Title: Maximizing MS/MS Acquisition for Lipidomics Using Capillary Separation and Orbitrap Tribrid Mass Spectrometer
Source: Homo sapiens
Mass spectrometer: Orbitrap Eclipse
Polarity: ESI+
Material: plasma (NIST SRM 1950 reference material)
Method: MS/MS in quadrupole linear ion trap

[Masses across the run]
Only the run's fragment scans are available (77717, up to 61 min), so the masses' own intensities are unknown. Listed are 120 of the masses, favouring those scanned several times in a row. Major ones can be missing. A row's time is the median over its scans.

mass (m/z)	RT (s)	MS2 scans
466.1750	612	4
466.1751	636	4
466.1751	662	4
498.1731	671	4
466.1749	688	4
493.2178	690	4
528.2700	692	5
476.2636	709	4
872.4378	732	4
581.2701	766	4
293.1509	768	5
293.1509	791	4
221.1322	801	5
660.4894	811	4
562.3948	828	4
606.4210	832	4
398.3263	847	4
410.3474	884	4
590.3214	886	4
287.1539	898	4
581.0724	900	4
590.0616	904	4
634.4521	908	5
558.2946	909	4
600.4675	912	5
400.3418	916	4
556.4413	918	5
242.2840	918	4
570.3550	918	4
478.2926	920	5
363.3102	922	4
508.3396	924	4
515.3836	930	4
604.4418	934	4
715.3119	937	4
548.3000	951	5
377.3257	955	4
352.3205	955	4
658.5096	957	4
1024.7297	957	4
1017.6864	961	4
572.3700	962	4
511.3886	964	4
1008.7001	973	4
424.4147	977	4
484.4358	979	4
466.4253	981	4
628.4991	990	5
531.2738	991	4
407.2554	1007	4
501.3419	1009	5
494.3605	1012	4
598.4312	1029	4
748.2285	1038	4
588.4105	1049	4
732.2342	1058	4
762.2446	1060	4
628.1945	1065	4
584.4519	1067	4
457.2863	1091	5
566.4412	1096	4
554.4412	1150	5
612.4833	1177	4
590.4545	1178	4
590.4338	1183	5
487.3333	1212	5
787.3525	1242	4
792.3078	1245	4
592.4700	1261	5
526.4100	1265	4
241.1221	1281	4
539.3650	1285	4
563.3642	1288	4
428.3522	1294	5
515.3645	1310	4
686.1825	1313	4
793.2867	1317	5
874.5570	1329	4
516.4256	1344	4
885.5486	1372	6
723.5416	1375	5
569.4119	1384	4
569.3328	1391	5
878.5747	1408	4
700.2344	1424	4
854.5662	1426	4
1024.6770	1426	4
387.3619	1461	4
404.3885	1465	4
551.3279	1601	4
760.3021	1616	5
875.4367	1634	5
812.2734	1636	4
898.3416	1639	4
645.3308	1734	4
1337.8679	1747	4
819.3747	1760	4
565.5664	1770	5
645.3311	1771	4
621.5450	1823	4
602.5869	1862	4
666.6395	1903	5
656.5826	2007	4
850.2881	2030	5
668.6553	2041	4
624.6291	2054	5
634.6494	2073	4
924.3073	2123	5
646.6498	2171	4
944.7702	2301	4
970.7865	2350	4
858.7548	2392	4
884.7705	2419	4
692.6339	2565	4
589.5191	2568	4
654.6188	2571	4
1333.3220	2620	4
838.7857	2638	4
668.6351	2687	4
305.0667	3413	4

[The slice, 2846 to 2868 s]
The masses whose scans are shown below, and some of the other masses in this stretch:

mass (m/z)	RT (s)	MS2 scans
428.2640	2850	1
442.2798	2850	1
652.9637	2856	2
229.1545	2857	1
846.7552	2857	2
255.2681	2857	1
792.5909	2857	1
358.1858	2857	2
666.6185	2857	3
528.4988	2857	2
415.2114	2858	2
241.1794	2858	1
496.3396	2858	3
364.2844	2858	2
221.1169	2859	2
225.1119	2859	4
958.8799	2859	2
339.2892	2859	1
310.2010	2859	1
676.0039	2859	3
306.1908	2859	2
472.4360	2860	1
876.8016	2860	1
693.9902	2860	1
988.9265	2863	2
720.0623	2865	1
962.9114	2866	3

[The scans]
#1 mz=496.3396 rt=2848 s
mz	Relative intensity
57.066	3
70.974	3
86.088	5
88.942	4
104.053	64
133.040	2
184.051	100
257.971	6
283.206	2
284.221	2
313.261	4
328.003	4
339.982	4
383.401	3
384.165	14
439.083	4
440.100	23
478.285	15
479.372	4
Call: Tentative composition C24H51NO7P+.

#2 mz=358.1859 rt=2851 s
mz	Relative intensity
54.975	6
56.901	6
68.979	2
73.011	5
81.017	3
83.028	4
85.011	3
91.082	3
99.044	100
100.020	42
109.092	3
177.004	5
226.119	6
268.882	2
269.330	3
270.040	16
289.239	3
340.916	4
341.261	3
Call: Tentative composition C17H28NO7+. (p = 0.59).
Assigned peaks:
  99.044 = C5H7O2+

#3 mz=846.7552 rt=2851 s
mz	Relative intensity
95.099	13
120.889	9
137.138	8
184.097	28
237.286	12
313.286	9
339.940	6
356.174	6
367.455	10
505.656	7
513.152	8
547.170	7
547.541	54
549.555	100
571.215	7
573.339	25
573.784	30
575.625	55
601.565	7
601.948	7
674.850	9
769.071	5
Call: Tentative composition C53H100NO6+.

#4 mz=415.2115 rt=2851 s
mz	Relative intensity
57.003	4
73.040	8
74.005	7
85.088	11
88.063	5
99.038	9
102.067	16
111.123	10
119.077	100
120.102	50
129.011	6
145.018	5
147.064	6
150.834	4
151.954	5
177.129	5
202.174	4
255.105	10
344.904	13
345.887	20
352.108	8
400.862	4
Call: Tentative composition C24H31O6+. A better scan would help confirm this. Much of the strong signal is not assigned to this ion.

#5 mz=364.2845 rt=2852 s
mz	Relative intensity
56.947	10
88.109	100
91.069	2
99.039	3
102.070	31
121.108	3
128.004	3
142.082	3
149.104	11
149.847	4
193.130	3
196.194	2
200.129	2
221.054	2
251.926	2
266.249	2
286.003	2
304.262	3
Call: Tentative composition C22H38NO3+. Much of the strong signal is not assigned to this ion.

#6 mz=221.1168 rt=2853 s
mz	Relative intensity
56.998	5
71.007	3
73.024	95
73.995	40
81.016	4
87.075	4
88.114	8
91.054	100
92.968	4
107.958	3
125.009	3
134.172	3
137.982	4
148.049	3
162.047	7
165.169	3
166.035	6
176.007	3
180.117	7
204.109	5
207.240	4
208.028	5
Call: Tentative composition C13H17O3+. Much of the strong signal is not assigned to this ion.

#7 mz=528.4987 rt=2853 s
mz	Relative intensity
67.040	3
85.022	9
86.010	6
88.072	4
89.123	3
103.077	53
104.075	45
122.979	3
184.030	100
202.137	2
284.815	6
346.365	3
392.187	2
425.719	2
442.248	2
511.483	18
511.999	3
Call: Tentative composition C32H66NO4+. Much of the strong signal is not assigned to this ion.

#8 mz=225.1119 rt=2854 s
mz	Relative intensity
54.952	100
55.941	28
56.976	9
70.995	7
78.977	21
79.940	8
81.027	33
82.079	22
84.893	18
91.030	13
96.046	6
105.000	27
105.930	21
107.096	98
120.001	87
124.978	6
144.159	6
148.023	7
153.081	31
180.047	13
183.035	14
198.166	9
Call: Ion formula C12H17O4+; adduct and structure open. A better scan would help confirm this. Much of the strong signal is not assigned to this ion.

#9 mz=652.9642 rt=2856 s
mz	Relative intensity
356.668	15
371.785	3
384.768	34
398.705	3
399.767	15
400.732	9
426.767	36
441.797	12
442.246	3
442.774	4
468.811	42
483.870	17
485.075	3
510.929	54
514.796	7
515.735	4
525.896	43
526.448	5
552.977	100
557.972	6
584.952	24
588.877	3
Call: Likely inorganic or metal-containing ion. (p = 0.65)

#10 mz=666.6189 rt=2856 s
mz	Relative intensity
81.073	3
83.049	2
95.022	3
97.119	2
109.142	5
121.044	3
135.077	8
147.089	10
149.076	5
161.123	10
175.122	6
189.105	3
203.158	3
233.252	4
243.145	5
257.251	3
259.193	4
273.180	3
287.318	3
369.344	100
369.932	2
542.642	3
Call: Ion formula C45H80NO2+; adduct and structure open. Much of the strong signal is not assigned to this ion.

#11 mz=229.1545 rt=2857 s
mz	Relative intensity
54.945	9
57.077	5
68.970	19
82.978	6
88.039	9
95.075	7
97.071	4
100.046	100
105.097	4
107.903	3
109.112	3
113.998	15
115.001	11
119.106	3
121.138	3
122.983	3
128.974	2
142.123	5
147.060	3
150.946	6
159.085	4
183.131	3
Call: Tentative composition C11H21N2O3+. A better scan would help confirm this. Much of the strong signal is not assigned to this ion.

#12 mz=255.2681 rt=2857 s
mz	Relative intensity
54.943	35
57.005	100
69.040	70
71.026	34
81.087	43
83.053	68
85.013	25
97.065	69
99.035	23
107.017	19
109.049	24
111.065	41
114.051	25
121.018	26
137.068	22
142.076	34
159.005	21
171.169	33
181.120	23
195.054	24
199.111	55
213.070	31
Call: Unknown.

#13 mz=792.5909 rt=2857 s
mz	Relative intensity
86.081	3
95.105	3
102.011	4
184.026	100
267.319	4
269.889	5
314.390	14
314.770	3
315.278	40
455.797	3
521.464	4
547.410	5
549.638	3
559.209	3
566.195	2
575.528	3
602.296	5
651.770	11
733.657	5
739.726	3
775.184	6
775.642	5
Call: Tentative composition C46H83NO7P+. A better scan would help confirm this. Much of the strong signal is not assigned to this ion.

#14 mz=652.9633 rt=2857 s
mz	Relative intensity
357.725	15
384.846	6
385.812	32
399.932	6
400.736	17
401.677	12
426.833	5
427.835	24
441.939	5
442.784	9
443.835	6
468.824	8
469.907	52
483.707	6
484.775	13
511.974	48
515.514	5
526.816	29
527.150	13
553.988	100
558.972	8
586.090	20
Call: Likely inorganic or metal-containing ion. (p = 0.65)

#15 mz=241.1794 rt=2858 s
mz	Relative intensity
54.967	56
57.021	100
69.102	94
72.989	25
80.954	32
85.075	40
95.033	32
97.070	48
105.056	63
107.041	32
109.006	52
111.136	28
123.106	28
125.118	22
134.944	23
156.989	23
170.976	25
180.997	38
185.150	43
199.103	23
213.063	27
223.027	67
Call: No annotation.

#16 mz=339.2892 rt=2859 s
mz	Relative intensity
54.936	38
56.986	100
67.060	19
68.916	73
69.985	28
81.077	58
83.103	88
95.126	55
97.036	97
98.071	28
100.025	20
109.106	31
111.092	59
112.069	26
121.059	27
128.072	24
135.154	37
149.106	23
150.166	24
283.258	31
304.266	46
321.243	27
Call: No annotation.

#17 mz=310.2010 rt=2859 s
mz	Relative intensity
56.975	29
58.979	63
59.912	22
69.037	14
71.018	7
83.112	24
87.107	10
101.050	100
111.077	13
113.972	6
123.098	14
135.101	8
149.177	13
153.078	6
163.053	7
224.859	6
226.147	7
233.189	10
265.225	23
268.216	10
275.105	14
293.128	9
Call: Tentative composition C17H28NO4+. Much of the strong signal is not assigned to this ion.

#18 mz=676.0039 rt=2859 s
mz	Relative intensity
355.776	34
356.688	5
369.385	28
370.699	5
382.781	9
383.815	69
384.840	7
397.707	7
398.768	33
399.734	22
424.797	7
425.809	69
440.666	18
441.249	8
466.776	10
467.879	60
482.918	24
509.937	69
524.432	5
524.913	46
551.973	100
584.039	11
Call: Likely inorganic or metal-containing ion. (p = 0.65)

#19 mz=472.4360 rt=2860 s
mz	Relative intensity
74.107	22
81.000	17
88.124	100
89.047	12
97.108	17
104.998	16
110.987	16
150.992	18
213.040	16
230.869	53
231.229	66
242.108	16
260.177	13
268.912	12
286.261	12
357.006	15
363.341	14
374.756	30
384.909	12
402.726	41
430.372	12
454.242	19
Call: Tentative composition C28H58NO4+. A better scan would help confirm this. Much of the strong signal is not assigned to this ion.

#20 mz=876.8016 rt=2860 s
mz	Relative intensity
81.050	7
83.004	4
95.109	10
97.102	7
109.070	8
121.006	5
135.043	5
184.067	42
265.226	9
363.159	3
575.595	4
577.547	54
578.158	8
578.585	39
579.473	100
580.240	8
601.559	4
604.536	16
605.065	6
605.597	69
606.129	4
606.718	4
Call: Tentative composition C55H106NO6+. Much of the strong signal is not assigned to this ion.

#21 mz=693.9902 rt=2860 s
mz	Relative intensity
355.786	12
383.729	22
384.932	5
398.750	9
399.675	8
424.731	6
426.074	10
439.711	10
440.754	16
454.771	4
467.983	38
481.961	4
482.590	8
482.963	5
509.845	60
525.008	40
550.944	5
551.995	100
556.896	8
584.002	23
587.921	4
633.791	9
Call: Likely inorganic or metal-containing ion. (p = 0.65)

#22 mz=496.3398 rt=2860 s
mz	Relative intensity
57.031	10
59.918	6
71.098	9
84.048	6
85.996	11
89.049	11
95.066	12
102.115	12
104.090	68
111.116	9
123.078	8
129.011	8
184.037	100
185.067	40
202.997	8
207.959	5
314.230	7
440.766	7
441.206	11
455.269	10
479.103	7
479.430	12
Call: Tentative composition C24H51NO7P+. Much of the strong signal is not assigned to this ion.

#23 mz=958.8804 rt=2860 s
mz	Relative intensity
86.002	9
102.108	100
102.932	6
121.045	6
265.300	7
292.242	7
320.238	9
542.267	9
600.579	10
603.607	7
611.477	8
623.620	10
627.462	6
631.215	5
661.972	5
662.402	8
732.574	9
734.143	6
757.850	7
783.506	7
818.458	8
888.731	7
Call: Tentative composition C61H116NO6+. Much of the strong signal is not assigned to this ion.

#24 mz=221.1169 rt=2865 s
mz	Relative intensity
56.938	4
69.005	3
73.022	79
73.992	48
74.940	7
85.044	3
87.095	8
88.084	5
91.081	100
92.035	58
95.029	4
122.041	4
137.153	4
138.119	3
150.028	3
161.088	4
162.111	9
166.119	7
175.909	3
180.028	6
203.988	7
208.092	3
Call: Tentative composition C13H17O3+. May be an in-source fragment. Much of the strong signal is not assigned to this ion.

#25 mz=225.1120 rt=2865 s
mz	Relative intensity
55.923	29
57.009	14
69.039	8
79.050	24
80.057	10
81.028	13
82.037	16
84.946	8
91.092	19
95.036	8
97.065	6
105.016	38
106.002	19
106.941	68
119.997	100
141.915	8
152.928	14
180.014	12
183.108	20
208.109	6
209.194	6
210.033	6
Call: Ion formula C12H17O4+; adduct and structure open. A better scan would help confirm this. Much of the strong signal is not assigned to this ion.

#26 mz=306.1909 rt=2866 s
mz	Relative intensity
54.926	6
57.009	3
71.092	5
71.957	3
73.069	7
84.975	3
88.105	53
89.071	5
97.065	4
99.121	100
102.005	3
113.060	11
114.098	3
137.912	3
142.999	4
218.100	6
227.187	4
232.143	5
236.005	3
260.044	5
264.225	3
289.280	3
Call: Tentative composition C14H28NO6+. The call may need more than this one scan. Much of the strong signal is not assigned to this ion.

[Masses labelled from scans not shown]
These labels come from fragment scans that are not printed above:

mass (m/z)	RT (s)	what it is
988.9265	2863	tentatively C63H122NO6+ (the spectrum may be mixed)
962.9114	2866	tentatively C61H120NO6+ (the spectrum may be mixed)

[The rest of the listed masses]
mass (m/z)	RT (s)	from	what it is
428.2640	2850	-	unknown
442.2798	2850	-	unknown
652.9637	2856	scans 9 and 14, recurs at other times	probably an inorganic or metal-containing ion (perhaps background, or a peak's tail)
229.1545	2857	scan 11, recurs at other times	tentatively C11H21N2O3+ (the spectrum may be mixed) (perhaps background, or a peak's tail)
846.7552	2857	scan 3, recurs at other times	tentatively C53H100NO6+ (perhaps background, or a peak's tail)
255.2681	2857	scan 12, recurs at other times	unknown (perhaps background, or a peak's tail)
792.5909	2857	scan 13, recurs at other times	tentatively C46H83NO7P+ (the spectrum may be mixed) (perhaps background, or a peak's tail)
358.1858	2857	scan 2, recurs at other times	tentatively C17H28NO7+ (perhaps background, or a peak's tail)
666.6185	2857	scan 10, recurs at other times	probably C45H80NO2+ (the spectrum may be mixed) (perhaps background, or a peak's tail)
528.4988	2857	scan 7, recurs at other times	tentatively C32H66NO4+ (the spectrum may be mixed) (perhaps background, or a peak's tail)
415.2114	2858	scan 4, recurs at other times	tentatively C24H31O6+ (the spectrum may be mixed) (perhaps background, or a peak's tail)
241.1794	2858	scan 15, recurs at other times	unknown (perhaps background, or a peak's tail)
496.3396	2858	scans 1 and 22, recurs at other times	tentatively C24H51NO7P+ (perhaps background, or a peak's tail)
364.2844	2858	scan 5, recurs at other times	tentatively C22H38NO3+ (the spectrum may be mixed) (perhaps background, or a peak's tail)
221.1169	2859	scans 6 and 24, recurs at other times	tentatively C13H17O3+ (the spectrum may be mixed) (perhaps background, or a peak's tail)
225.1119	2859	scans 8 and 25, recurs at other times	probably C12H17O4+ (the spectrum may be mixed) (perhaps background, or a peak's tail)
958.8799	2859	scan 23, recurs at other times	tentatively C61H116NO6+ (the spectrum may be mixed) (perhaps background, or a peak's tail)
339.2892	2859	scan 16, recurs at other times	unknown (perhaps background, or a peak's tail)
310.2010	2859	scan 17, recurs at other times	tentatively C17H28NO4+ (the spectrum may be mixed) (perhaps background, or a peak's tail)
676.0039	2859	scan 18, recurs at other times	probably an inorganic or metal-containing ion (perhaps background, or a peak's tail)
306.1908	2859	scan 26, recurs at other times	tentatively C14H28NO6+ (the spectrum may be mixed) (perhaps background, or a peak's tail)
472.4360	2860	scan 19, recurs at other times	tentatively C28H58NO4+ (the spectrum may be mixed) (perhaps background, or a peak's tail)
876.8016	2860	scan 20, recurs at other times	tentatively C55H106NO6+ (the spectrum may be mixed) (perhaps background, or a peak's tail)
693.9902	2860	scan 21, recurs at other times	probably an inorganic or metal-containing ion (perhaps background, or a peak's tail)
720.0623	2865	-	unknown